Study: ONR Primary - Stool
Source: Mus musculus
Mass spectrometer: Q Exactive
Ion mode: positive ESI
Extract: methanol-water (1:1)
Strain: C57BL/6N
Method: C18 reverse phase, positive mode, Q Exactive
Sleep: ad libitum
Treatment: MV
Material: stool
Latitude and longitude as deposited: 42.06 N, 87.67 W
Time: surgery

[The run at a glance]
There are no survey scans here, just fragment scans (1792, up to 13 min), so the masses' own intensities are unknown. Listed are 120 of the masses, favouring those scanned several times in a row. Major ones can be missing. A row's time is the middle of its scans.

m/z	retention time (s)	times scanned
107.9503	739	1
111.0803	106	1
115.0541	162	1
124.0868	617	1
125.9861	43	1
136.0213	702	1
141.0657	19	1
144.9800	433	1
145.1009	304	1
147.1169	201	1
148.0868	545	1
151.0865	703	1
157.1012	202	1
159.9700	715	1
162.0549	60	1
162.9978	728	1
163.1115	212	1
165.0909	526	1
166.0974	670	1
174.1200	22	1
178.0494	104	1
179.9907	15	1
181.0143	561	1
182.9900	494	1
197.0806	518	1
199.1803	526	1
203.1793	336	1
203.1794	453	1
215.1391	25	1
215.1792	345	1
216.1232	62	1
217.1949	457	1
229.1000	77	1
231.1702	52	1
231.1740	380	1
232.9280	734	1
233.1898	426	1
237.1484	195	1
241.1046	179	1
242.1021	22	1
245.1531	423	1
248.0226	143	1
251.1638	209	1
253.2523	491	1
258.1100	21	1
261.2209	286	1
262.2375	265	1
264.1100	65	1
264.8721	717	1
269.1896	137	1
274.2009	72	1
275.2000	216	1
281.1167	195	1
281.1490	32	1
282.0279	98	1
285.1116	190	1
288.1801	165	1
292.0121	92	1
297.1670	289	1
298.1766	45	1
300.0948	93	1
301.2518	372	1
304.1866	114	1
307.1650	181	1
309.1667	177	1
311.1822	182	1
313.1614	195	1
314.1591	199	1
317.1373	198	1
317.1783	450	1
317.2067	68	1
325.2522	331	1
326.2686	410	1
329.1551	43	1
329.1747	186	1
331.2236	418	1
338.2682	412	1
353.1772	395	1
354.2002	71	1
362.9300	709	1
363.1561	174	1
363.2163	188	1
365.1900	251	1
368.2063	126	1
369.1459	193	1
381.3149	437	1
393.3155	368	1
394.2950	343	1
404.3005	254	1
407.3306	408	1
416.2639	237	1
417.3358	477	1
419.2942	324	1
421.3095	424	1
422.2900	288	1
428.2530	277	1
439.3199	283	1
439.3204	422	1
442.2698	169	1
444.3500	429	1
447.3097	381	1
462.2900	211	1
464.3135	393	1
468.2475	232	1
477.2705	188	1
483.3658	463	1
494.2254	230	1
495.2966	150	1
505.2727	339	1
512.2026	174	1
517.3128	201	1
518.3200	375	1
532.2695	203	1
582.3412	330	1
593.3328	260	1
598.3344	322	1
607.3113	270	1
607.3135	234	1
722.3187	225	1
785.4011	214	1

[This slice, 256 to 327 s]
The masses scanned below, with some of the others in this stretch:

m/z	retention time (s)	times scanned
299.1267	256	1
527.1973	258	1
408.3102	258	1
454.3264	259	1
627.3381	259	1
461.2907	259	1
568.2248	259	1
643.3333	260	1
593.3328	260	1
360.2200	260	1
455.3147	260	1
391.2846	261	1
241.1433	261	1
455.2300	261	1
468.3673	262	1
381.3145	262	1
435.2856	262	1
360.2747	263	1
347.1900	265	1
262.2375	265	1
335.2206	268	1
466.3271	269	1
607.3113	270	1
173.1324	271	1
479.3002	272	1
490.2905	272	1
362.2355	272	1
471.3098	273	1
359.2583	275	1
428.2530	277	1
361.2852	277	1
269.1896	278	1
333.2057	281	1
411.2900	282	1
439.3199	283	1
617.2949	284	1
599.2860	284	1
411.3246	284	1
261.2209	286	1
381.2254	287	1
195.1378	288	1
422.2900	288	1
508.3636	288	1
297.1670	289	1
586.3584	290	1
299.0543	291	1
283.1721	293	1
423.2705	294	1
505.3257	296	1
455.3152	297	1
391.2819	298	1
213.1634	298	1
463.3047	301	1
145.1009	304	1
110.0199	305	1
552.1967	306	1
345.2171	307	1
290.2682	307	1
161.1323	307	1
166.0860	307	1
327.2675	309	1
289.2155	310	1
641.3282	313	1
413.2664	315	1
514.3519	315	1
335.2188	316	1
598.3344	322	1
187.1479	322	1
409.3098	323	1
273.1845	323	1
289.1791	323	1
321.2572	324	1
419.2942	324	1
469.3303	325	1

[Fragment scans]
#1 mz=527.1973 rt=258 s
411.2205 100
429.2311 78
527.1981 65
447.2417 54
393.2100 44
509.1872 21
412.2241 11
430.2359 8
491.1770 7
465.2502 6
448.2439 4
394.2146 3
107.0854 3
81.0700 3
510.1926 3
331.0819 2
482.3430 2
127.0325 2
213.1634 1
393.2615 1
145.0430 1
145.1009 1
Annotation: Mass differences fit H2O to 509.1872, SO3 to 447.2417. Ranked ion formulas (unconfirmed): C25H36ClN2O6S+ 0.11. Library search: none.

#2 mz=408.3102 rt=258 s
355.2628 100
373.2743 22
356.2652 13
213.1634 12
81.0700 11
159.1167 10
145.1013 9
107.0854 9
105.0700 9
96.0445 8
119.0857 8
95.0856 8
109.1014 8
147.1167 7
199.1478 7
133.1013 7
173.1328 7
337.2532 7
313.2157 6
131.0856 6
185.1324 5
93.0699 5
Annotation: Tentatively 7alpha-hydroxy-3-oxo-5beta-cholan-24-oate, CC(CCC(=O)O)C1CCC2C3C(O)CC4CC(=O)CCC4(C)C3CCC12C or a related isomer (C24H38O4, [M+NH4]+). Confidence 0.67.
Peak assignments: m/z 373.2743 C24H37O3+ (H2O + NH3 lost) | m/z 355.2628 C24H35O2+ (2 H2O + NH3 lost) | m/z 337.2532 C24H33O+ | m/z 313.2157 C21H29O2+ | m/z 213.1634 C16H21+ | m/z 199.1478 C15H19+ | m/z 185.1324 C14H17+ | m/z 173.1328 C13H17+ | m/z 159.1167 C12H15+ | m/z 147.1167 C11H15+ | m/z 145.1013 C11H13+ | m/z 133.1013 C10H13+ | m/z 131.0856 C10H11+ | m/z 119.0857 C9H11+ | m/z 109.1014 C8H13+ | m/z 107.0854 C8H11+ | m/z 105.0700 C8H9+ | m/z 95.0856 C7H11+ | m/z 93.0699 C7H9+ | m/z 81.0700 C6H9+

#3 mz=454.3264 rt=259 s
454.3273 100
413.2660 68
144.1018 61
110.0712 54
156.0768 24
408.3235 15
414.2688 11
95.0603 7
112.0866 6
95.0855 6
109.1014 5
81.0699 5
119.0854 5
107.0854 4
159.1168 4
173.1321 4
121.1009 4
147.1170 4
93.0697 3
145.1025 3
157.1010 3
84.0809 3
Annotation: By mass alone: 173.1321 C13H17+, 159.1168 C12H15+, 156.0768 C6H10N3O2+, 147.1170 C11H15+, 144.1018 C7H14NO2+, 121.1009 C9H13+, 119.0854 C9H11+, 112.0866 C5H10N3+, 110.0712 C5H8N3+, 109.1014 C8H13+, 107.0854 C8H11+, 95.0855 C7H11+, 95.0603 C5H7N2+, 81.0699 C6H9+. No formula scored well. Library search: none.

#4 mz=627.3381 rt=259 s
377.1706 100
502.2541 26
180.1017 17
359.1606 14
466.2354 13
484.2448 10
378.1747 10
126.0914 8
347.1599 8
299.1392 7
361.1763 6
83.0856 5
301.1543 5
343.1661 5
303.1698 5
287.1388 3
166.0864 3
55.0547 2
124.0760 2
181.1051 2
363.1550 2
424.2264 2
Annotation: Tentative composition C33H47N4O8+. Confidence 0.63.
Peak assignments: m/z 502.2541 C26H36N3O7+ (C7H11NO lost) | m/z 484.2448 C26H34N3O6+ (C7H13NO2 lost) | m/z 466.2354 C28H34O6+• | m/z 377.1706 C19H25N2O6+ | m/z 361.1763 C19H25N2O5+ | m/z 359.1606 C19H23N2O5+ | m/z 347.1599 C18H23N2O5+ | m/z 343.1661 C19H23N2O4+ | m/z 303.1698 C17H23N2O3+ | m/z 301.1543 C17H21N2O3+ | m/z 299.1392 C17H19N2O3+ | m/z 180.1017 C10H14NO2+ | m/z 126.0914 C7H12NO+ | m/z 83.0856 C6H11+

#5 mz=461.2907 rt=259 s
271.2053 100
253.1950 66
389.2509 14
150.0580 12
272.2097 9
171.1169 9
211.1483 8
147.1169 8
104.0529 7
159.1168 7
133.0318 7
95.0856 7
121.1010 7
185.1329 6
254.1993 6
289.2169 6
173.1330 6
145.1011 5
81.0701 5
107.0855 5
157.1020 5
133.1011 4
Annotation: By mass alone: 173.1330 C13H17+, 171.1169 C13H15+, 159.1168 C12H15+, 147.1169 C11H15+, 145.1011 C11H13+, 121.1010 C9H13+, 95.0856 C7H11+, 81.0701 C6H9+. No formula scored well. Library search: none.

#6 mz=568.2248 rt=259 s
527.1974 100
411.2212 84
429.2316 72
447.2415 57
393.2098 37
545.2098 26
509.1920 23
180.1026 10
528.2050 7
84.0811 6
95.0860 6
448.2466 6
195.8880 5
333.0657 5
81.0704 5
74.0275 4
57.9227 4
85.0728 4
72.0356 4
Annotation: By mass alone: 95.0860 C7H11+, 84.0811 C5H10N+. No formula scored well. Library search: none.

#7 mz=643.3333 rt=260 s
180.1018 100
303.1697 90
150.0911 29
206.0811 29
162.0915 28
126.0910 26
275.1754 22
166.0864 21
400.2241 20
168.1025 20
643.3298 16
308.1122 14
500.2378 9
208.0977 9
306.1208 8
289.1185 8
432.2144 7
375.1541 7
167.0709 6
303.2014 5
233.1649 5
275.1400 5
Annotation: By mass alone: 166.0864 C9H12NO2+, 150.0911 C9H12NO+, 126.0910 C7H12NO+. No formula scored well. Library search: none.

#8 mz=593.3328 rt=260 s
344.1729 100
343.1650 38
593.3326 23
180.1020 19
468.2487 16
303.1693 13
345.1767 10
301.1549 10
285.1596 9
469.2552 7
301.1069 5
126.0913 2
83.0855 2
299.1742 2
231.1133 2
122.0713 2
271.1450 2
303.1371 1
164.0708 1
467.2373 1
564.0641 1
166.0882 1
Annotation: [M+H]+ of C33H44N4O6; best candidate, uncertain: Urobilinogen, CCC1=C(C)C(Cc2[nH]c(Cc3[nH]c(CC4NC(=O)C(C)=C4CC)c(C)c3CCC(=O)O)c(CCC(=O)O)c2C)NC1=O. Confidence 0.60.
Peak assignments: m/z 593.3326 precursor | m/z 468.2487 C26H34N3O5+ (C7H11NO lost) | m/z 344.1729 C19H24N2O4+• | m/z 343.1650 C19H23N2O4+ | m/z 303.1693 C17H23N2O3+ | m/z 301.1549 C17H21N2O3+ | m/z 301.1069 C17H17O5+ | m/z 285.1596 C17H21N2O2+ | m/z 180.1020 C10H14NO2+
Chance of each structure for C33H44N4O6 [M+H]+: Urobilinogen, CCC1=C(C)C(Cc2[nH]c(Cc3[nH]c(CC4NC(=O)C(C)=C4CC)c(C)c3CCC(=O)O)c(CCC(=O)O)c2C)NC1=O (0.60) | CCC=C(C)C(Cc1[nH]c(C=C2N=C(CC3NC(=O)C(C)=C3CC)C(C)=C2CCC(=O)O)c(CCC(=O)O)c1C)NC=O (0.05) | other (0.35)

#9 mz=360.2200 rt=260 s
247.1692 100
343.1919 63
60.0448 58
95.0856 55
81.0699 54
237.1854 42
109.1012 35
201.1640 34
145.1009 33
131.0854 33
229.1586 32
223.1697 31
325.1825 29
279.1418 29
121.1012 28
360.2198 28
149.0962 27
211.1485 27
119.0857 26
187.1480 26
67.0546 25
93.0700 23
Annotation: Tentative composition C18H34NO4S+. Confidence 0.76.
Peak assignments: m/z 360.2198 precursor | m/z 325.1825 C18H29O3S+ (H2O + NH3 lost) | m/z 279.1418 C16H23O2S+ | m/z 247.1692 C16H23O2+ | m/z 237.1854 C15H25O2+ (C3H9NO2S lost) | m/z 229.1586 C16H21O+ | m/z 223.1697 C14H23O2+ (C4H11NO2S lost) | m/z 211.1485 C16H19+ | m/z 201.1640 C15H21+ | m/z 187.1480 C14H19+ | m/z 149.0962 C10H13O+ | m/z 145.1009 C11H13+ | m/z 131.0854 C10H11+ | m/z 121.1012 C9H13+ | m/z 119.0857 C9H11+ | m/z 109.1012 C8H13+ | m/z 95.0856 C7H11+ | m/z 93.0700 C7H9+ | m/z 81.0699 C6H9+ | m/z 67.0546 C5H7+ | m/z 60.0448 C2H6NO+

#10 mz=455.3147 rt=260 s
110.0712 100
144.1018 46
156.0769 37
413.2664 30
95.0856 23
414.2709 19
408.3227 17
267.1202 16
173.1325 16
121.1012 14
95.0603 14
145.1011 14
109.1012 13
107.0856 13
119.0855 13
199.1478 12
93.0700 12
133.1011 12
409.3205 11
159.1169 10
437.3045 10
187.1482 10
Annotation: By mass alone: 173.1325 C13H17+, 159.1169 C12H15+, 156.0769 C6H10N3O2+, 145.1011 C11H13+, 144.1018 C7H14NO2+, 133.1011 C10H13+, 121.1012 C9H13+, 119.0855 C9H11+, 110.0712 C5H8N3+, 109.1012 C8H13+, 107.0856 C8H11+, 95.0856 C7H11+, 95.0603 C5H7N2+, 93.0700 C7H9+. No formula scored well. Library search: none.

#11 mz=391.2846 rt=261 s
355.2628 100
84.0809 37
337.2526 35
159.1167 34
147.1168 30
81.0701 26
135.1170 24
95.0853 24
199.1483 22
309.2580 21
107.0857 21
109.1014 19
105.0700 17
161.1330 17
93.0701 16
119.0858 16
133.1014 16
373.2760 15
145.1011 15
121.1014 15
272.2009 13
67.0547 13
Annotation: Comes out with scan 2, and the two masses fit one molecule, C24H38O4, as [M+NH4]+ there and [M+H]+ here. Going by this scan only: Mass differences fit 2 H2O to 355.2628, 3 H2O to 337.2526. By mass alone: 161.1330 C12H17+, 159.1167 C12H15+, 147.1168 C11H15+, 145.1011 C11H13+, 135.1170 C10H15+, 133.1014 C10H13+, 121.1014 C9H13+, 119.0858 C9H11+, 109.1014 C8H13+, 107.0857 C8H11+, 105.0700 C8H9+, 95.0853 C7H11+, 93.0701 C7H9+, 84.0809 C5H10N+, 81.0701 C6H9+, 67.0547 C5H7+. No formula scored well. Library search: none.

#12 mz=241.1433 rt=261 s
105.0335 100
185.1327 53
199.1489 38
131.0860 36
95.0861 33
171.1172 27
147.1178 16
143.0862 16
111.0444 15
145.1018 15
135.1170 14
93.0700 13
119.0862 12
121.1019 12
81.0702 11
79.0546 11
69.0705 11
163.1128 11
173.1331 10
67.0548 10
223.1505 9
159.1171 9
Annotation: Tentative composition C13H21O4+. This scan alone may not settle the call. Confidence 0.76.
Peak assignments: m/z 159.1171 C12H15+ | m/z 145.1018 C11H13+ | m/z 143.0862 C11H11+ | m/z 135.1170 C10H15+ (C3H6O4 lost) | m/z 131.0860 C10H11+ | m/z 121.1019 C9H13+ (C4H8O4 lost) | m/z 119.0862 C9H11+ (C4H10O4 lost) | m/z 111.0444 C6H7O2+ (C7H14O2 lost) | m/z 105.0335 C7H5O+ | m/z 95.0861 C7H11+ (C6H10O4 lost) | m/z 93.0700 C7H9+ (C6H12O4 lost) | m/z 81.0702 C6H9+ (C7H12O4 lost) | m/z 79.0546 C6H7+ (C7H14O4 lost) | m/z 69.0705 C5H9+ (C8H12O4 lost) | m/z 67.0548 C5H7+ (C8H14O4 lost)
Chance of each structure for C13H20O4 [M+H]+: CC12CCC(O)C(CCC(=O)O)C1CCC2=O (0.16) | C=CC1OC1(C)C1C(OC)C(O)CCC12CO2 (0.04) | C=C1C(OCOC)CC2=CC(O)C(O)CC12C (0.03) | other (0.77)

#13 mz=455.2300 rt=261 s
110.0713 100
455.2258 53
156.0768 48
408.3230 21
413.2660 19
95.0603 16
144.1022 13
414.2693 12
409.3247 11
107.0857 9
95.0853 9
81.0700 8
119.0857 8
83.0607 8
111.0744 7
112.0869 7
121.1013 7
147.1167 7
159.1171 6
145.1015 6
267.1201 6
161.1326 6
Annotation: By mass alone: 161.1326 C12H17+, 159.1171 C12H15+, 156.0768 C6H10N3O2+, 147.1167 C11H15+, 145.1015 C11H13+, 144.1022 C7H14NO2+, 121.1013 C9H13+, 119.0857 C9H11+, 112.0869 C5H10N3+, 110.0713 C5H8N3+, 107.0857 C8H11+, 95.0853 C7H11+, 95.0603 C5H7N2+, 83.0607 C4H7N2+, 81.0700 C6H9+. No formula scored well. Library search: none.

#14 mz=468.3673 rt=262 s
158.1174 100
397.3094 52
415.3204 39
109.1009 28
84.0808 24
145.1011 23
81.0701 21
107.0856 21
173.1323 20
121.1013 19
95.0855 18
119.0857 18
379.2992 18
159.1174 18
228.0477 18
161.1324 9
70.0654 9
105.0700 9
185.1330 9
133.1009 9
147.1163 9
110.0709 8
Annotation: Tentative composition C27H50NO5+. Confidence 0.70.
Peak assignments: m/z 415.3204 C27H43O3+ (2 H2O + NH3 lost) | m/z 397.3094 C27H41O2+ | m/z 379.2992 C27H39O+ | m/z 185.1330 C14H17+ | m/z 173.1323 C13H17+ | m/z 161.1324 C12H17+ | m/z 159.1174 C12H15+ | m/z 158.1174 C8H16NO2+ | m/z 147.1163 C11H15+ | m/z 145.1011 C11H13+ | m/z 133.1009 C10H13+ | m/z 121.1013 C9H13+ | m/z 119.0857 C9H11+ | m/z 109.1009 C8H13+ | m/z 107.0856 C8H11+ | m/z 105.0700 C8H9+ | m/z 95.0855 C7H11+ | m/z 81.0701 C6H9+

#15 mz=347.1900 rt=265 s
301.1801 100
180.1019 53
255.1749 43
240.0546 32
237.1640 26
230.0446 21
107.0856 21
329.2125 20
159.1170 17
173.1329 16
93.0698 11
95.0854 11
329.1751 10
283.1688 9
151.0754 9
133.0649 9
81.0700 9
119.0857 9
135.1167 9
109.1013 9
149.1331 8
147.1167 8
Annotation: By mass alone: 173.1329 C13H17+, 159.1170 C12H15+, 147.1167 C11H15+, 135.1167 C10H15+, 119.0857 C9H11+, 109.1013 C8H13+, 107.0856 C8H11+, 95.0854 C7H11+, 93.0698 C7H9+, 81.0700 C6H9+. No formula scored well. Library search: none.

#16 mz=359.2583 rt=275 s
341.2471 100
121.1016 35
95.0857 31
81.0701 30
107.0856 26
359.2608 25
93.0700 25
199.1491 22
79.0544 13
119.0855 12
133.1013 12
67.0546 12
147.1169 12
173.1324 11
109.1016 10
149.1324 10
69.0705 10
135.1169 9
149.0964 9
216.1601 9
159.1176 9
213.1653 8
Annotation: Composition C23H35O3+; not identified further. Confidence 1.00.
Peak assignments: m/z 359.2608 precursor | m/z 341.2471 C23H33O2+ (H2O lost) | m/z 173.1324 C13H17+ (C10H18O3 lost) | m/z 159.1176 C12H15+ | m/z 149.1324 C11H17+ | m/z 149.0964 C10H13O+ | m/z 147.1169 C11H15+ | m/z 135.1169 C10H15+ | m/z 133.1013 C10H13+ | m/z 121.1016 C9H13+ | m/z 119.0855 C9H11+ | m/z 109.1016 C8H13+ | m/z 107.0856 C8H11+ | m/z 95.0857 C7H11+ | m/z 93.0700 C7H9+ | m/z 81.0701 C6H9+ | m/z 79.0544 C6H7+ | m/z 69.0705 C5H9+ | m/z 67.0546 C5H7+
Chance of each structure for C23H34O3 [M+H]+: CC12CCC(O)CC1CCC1C2CCC23CC4COC4C(=O)C2CCC13 (0.11) | CC12CCCCC1CCC1C2CC2OCC23C(C2COC(=O)C2)CCC13 (0.05) | other (0.84)

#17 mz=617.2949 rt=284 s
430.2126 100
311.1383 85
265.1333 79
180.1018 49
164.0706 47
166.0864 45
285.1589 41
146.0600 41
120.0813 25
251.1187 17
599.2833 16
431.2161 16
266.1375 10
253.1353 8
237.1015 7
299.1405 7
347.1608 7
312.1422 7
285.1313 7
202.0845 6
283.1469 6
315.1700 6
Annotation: Likely formula C34H40N4O7 ([M+H]+, ion C34H41N4O7+). Confidence 0.97.
Peak assignments: m/z 430.2126 C26H28N3O3+ (C8H13NO4 lost) | m/z 347.1608 C18H23N2O5+ | m/z 315.1700 C18H23N2O3+ | m/z 311.1383 C18H19N2O3+ | m/z 285.1589 C17H21N2O2+ | m/z 283.1469 C22H19+ | m/z 265.1333 C17H17N2O+ | m/z 251.1187 C16H15N2O+ | m/z 237.1015 C15H13N2O+ | m/z 180.1018 C10H14NO2+ | m/z 166.0864 C9H12NO2+ | m/z 164.0706 C9H10NO2+ | m/z 146.0600 C9H8NO+ | m/z 120.0813 C8H10N+
Chance of each structure for C34H40N4O7 [M+H]+: C=CC1=C(C)C(Cc2[nH]c(C3c4[nH]c(Cc5[nH]c(C=O)c(C)c5CC)c(C)c4C(O)C3C(=O)O)c(CCC(=O)O)c2C)NC1=O (in silico) (0.11) | other (0.89)

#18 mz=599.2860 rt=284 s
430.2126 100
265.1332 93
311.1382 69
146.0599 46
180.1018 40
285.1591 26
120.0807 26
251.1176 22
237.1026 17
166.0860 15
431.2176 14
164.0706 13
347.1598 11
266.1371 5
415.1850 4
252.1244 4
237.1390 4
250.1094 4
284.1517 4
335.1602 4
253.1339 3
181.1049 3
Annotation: Comes out with scan 17, and together they fit one molecule, C34H40N4O7, as [M+H]+ there and [M+H-H2O]+ here. The ion is then C34H39N4O6+.
Peak assignments: m/z 430.2126 C26H28N3O3+ (C8H11NO3 lost) | m/z 415.1850 C22H27N2O6+ (C12H12N2 lost) | m/z 347.1598 C18H23N2O5+ | m/z 311.1382 C18H19N2O3+ | m/z 285.1591 C17H21N2O2+ | m/z 265.1332 C17H17N2O+ | m/z 251.1176 C16H15N2O+ | m/z 237.1026 C15H13N2O+ | m/z 180.1018 C10H14NO2+ | m/z 166.0860 C9H12NO2+ | m/z 164.0706 C9H10NO2+ | m/z 146.0599 C9H8NO+ | m/z 120.0807 C8H10N+

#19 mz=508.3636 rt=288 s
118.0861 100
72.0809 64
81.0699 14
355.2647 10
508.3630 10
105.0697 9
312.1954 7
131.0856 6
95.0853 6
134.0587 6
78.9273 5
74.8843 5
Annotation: Likely formula C29H49NO6 ([M+H]+, ion C29H50NO6+). Confidence 0.91.
Peak assignments: m/z 508.3630 precursor | m/z 131.0856 C10H11+ | m/z 118.0861 C5H12NO2+ | m/z 105.0697 C8H9+ | m/z 95.0853 C7H11+ | m/z 81.0699 C6H9+ | m/z 72.0809 C4H10N+
Chance of each structure for C29H49NO6 [M+H]+: CC(C)C(NC1CCC2(C)C(C1)CC(O)C1C2CC(O)C2(C)C(C(C)CCC(=O)O)CCC12)C(=O)O (in silico) (0.14) | other (0.86)

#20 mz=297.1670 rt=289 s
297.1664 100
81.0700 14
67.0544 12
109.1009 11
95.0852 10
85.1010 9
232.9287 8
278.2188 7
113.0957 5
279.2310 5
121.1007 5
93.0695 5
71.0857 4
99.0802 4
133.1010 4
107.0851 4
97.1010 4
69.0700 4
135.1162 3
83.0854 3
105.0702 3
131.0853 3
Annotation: Composition C14H26NaO5+; not identified further. Another ion of the same compound would help confirm this. Confidence 0.91.
Peak assignments: m/z 297.1664 precursor | m/z 135.1162 C10H15+ | m/z 133.1010 C10H13+ | m/z 131.0853 C10H11+ | m/z 121.1007 C9H13+ | m/z 113.0957 C7H13O+ (C7H13NaO4 lost) | m/z 109.1009 C8H13+ (C6H13NaO5 lost) | m/z 107.0851 C8H11+ | m/z 105.0702 C8H9+ | m/z 99.0802 C6H11O+ (C8H15NaO4 lost) | m/z 97.1010 C7H13+ | m/z 95.0852 C7H11+ | m/z 93.0695 C7H9+ | m/z 85.1010 C6H13+ | m/z 83.0854 C6H11+ | m/z 81.0700 C6H9+ | m/z 71.0857 C5H11+ | m/z 69.0700 C5H9+ | m/z 67.0544 C5H7+

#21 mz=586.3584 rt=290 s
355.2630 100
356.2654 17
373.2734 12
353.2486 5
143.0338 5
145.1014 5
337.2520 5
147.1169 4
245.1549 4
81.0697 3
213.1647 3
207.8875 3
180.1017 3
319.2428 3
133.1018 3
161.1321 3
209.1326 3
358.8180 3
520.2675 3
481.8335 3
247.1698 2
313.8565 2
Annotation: Likely formula C30H48O10 ([M+NH4]+, ion C30H52NO10+). Some main peaks are unassigned, so the spectrum may be mixed.

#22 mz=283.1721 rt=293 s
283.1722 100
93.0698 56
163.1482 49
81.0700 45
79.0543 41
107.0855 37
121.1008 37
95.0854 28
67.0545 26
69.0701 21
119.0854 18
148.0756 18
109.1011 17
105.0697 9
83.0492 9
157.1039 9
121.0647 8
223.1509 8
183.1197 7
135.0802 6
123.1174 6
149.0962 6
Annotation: Composition C16H27O2S+; not identified further. Another ion of the same compound would help confirm this. Confidence 0.90.
Peak assignments: m/z 283.1722 precursor | m/z 223.1509 C14H23S+ (C2H4O2 lost) | m/z 183.1197 C11H19S+ (C5H8O2 lost) | m/z 163.1482 C12H19+ (C4H8O2S lost) | m/z 157.1039 C9H17S+ (C7H10O2 lost) | m/z 149.0962 C10H13O+ (C6H14OS lost) | m/z 135.0802 C9H11O+ (C7H16OS lost) | m/z 123.1174 C9H15+ (C7H12O2S lost) | m/z 121.1008 C9H13+ (C7H14O2S lost) | m/z 121.0647 C8H9O+ (C8H18OS lost) | m/z 119.0854 C9H11+ (C7H16O2S lost) | m/z 109.1011 C8H13+ (C8H14O2S lost) | m/z 107.0855 C8H11+ (C8H16O2S lost) | m/z 105.0697 C8H9+ (C8H18O2S lost) | m/z 95.0854 C7H11+ (C9H16O2S lost) | m/z 93.0698 C7H9+ (C9H18O2S lost) | m/z 83.0492 C5H7O+ | m/z 81.0700 C6H9+ | m/z 79.0543 C6H7+ | m/z 69.0701 C5H9+ | m/z 67.0545 C5H7+

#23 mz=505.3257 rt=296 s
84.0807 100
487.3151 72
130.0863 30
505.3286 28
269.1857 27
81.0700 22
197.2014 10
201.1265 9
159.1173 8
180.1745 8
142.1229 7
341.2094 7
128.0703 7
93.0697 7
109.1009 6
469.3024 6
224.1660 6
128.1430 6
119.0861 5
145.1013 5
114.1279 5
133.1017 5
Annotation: Formula only (level 4): ion C28H45N2O6+; adduct uncertain.
Peak assignments: m/z 505.3286 precursor | m/z 487.3151 C28H43N2O5+ (H2O lost) | m/z 269.1857 C14H25N2O3+ | m/z 201.1265 C14H17O+ | m/z 197.2014 C12H25N2+ | m/z 180.1745 C12H22N+ | m/z 159.1173 C12H15+ | m/z 145.1013 C11H13+ | m/z 142.1229 C8H16NO+ | m/z 133.1017 C10H13+ | m/z 130.0863 C6H12NO2+ | m/z 128.1430 C8H18N+ | m/z 128.0703 C6H10NO2+ | m/z 119.0861 C9H11+ | m/z 114.1279 C7H16N+ | m/z 109.1009 C8H13+ | m/z 93.0697 C7H9+ | m/z 84.0807 C5H10N+ | m/z 81.0700 C6H9+

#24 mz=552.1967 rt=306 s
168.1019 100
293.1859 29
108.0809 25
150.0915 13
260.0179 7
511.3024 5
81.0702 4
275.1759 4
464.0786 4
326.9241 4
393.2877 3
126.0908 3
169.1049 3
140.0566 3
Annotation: By mass alone: 150.0915 C9H12NO+, 108.0809 C7H10N+. Ranked ion formulas (unconfirmed): C28H30N3O9+ 0.20. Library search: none.

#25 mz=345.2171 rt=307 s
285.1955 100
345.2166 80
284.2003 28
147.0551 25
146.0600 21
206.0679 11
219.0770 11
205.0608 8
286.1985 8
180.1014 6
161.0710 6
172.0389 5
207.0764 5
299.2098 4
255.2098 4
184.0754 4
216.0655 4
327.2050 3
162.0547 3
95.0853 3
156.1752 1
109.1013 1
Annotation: Likely formula C20H28N2O3 ([M+H]+, ion C20H29N2O3+). Confidence 0.86.
Peak assignments: m/z 345.2166 precursor | m/z 285.1955 C18H25N2O+ (C2H4O2 lost) | m/z 284.2003 C19H26NO+ (CH3NO2 lost) | m/z 255.2098 C19H27+ (CH2N2O3 lost) | m/z 219.0770 C11H11N2O3+ (C9H18 lost) | m/z 207.0764 C10H11N2O3+ (C10H18 lost) | m/z 206.0679 C10H10N2O3+• | m/z 205.0608 C10H9N2O3+ (C10H20 lost) | m/z 180.1014 C10H14NO2+ (C10H15NO lost) | m/z 172.0389 C10H6NO2+ (C10H23NO lost) | m/z 161.0710 C9H9N2O+ (C11H20O2 lost) | m/z 147.0551 C8H7N2O+ (C12H22O2 lost) | m/z 146.0600 C9H8NO+ (C11H21NO2 lost)

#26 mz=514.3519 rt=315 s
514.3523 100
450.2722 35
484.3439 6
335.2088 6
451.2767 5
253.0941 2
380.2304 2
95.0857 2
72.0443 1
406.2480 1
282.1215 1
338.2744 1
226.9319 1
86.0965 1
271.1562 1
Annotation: Tentative composition C31H48NO5+. Another ion of the same compound would help confirm this.

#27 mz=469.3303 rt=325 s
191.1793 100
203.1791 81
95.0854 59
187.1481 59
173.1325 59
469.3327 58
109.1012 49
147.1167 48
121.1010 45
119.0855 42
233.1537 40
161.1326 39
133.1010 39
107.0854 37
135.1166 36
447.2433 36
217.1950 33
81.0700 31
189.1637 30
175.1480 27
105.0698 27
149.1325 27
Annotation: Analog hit: 3-O-acetyl-11-hydroxy-beta-boswellic acid | CC(=O)OC1CCC2(C)C(CCC3(C)C2C(O)C=C2C4C(C)C(C)CCC4(C)CCC23C)C1(C)C(=O)O | [M+H-H2O]+ | delta -28.0313 | -C2H4. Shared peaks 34, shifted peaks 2. That gives C30H45O4+. The formula is firmer than the structure.
Peak assignments: m/z 469.3327 precursor | m/z 233.1537 C15H21O2+ | m/z 217.1950 C16H25+ | m/z 203.1791 C15H23+ | m/z 191.1793 C14H23+ | m/z 189.1637 C14H21+ | m/z 187.1481 C14H19+ | m/z 175.1480 C13H19+ | m/z 173.1325 C13H17+ | m/z 161.1326 C12H17+ | m/z 149.1325 C11H17+ | m/z 147.1167 C11H15+ | m/z 135.1166 C10H15+ | m/z 133.1010 C10H13+ | m/z 121.1010 C9H13+ | m/z 119.0855 C9H11+ | m/z 109.1012 C8H13+ | m/z 107.0854 C8H11+ | m/z 105.0698 C8H9+ | m/z 95.0854 C7H11+ | m/z 81.0700 C6H9+

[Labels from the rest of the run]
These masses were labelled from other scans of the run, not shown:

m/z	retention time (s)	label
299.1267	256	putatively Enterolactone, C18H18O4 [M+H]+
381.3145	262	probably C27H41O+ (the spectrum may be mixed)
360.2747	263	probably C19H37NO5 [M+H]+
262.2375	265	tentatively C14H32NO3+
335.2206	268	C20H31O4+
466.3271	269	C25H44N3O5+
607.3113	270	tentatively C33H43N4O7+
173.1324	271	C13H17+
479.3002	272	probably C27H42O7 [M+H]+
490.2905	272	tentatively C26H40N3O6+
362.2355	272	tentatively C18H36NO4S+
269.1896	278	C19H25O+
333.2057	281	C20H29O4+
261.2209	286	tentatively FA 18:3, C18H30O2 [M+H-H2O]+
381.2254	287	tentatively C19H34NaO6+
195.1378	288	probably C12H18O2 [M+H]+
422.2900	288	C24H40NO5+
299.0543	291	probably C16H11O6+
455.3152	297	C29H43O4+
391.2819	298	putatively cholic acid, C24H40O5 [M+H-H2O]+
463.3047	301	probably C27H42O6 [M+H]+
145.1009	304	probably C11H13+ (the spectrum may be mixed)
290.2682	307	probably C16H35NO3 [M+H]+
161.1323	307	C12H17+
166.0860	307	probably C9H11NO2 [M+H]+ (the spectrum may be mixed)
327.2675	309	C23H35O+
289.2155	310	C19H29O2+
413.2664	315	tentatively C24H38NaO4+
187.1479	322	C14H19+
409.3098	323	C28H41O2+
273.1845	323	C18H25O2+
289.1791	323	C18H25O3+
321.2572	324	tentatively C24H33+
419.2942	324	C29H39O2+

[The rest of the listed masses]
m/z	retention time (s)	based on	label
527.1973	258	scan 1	not assigned
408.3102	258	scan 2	tentatively 7alpha-hydroxy-3-oxo-5beta-cholan-24-oate or an isomer, C24H38O4 [M+NH4]+
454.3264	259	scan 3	not assigned
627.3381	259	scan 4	tentatively C33H47N4O8+
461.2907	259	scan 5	not assigned
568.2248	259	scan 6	not assigned
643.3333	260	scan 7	not assigned
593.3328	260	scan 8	tentatively Urobilinogen, C33H44N4O6 [M+H]+
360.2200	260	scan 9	tentatively C18H34NO4S+
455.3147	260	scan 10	not assigned
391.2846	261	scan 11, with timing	probably [M+H]+ of the molecule that gives 408.3102 (tentatively 7alpha-hydroxy-3-oxo-5beta-cholan-24-oate or an isomer)
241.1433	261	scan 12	tentatively C13H21O4+
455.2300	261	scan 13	not assigned
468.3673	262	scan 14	tentatively C27H50NO5+
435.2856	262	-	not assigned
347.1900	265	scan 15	not assigned
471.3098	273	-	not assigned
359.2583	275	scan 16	C23H35O3+
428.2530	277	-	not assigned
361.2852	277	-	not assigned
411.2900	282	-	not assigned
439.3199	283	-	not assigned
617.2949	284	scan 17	probably C34H40N4O7 [M+H]+
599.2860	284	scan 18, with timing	probably [M+H-H2O]+ of the molecule that gives 617.2949 (C34H40N4O7)
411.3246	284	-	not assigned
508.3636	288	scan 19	probably C29H49NO6 [M+H]+
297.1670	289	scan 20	probably C14H26NaO5+
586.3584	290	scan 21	probably C30H48O10 [M+NH4]+ (the spectrum may be mixed)
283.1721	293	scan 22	probably C16H27O2S+
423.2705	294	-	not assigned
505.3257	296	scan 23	C28H45N2O6+
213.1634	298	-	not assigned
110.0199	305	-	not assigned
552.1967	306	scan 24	not assigned
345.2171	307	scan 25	probably C20H28N2O3 [M+H]+
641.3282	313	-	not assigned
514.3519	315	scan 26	tentatively C31H48NO5+
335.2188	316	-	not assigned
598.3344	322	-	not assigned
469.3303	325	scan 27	C30H45O4+

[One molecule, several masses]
- At 258 s, 2 masses probably come from one molecule, tentatively 7alpha-hydroxy-3-oxo-5beta-cholan-24-oate or an isomer (C24H38O4): 408.3102 [M+NH4]+ and 391.2846 [M+H]+.
- At 284 s, 2 masses probably come from one molecule, C34H40N4O7: 617.2949 [M+H]+ and 599.2860 [M+H-H2O]+.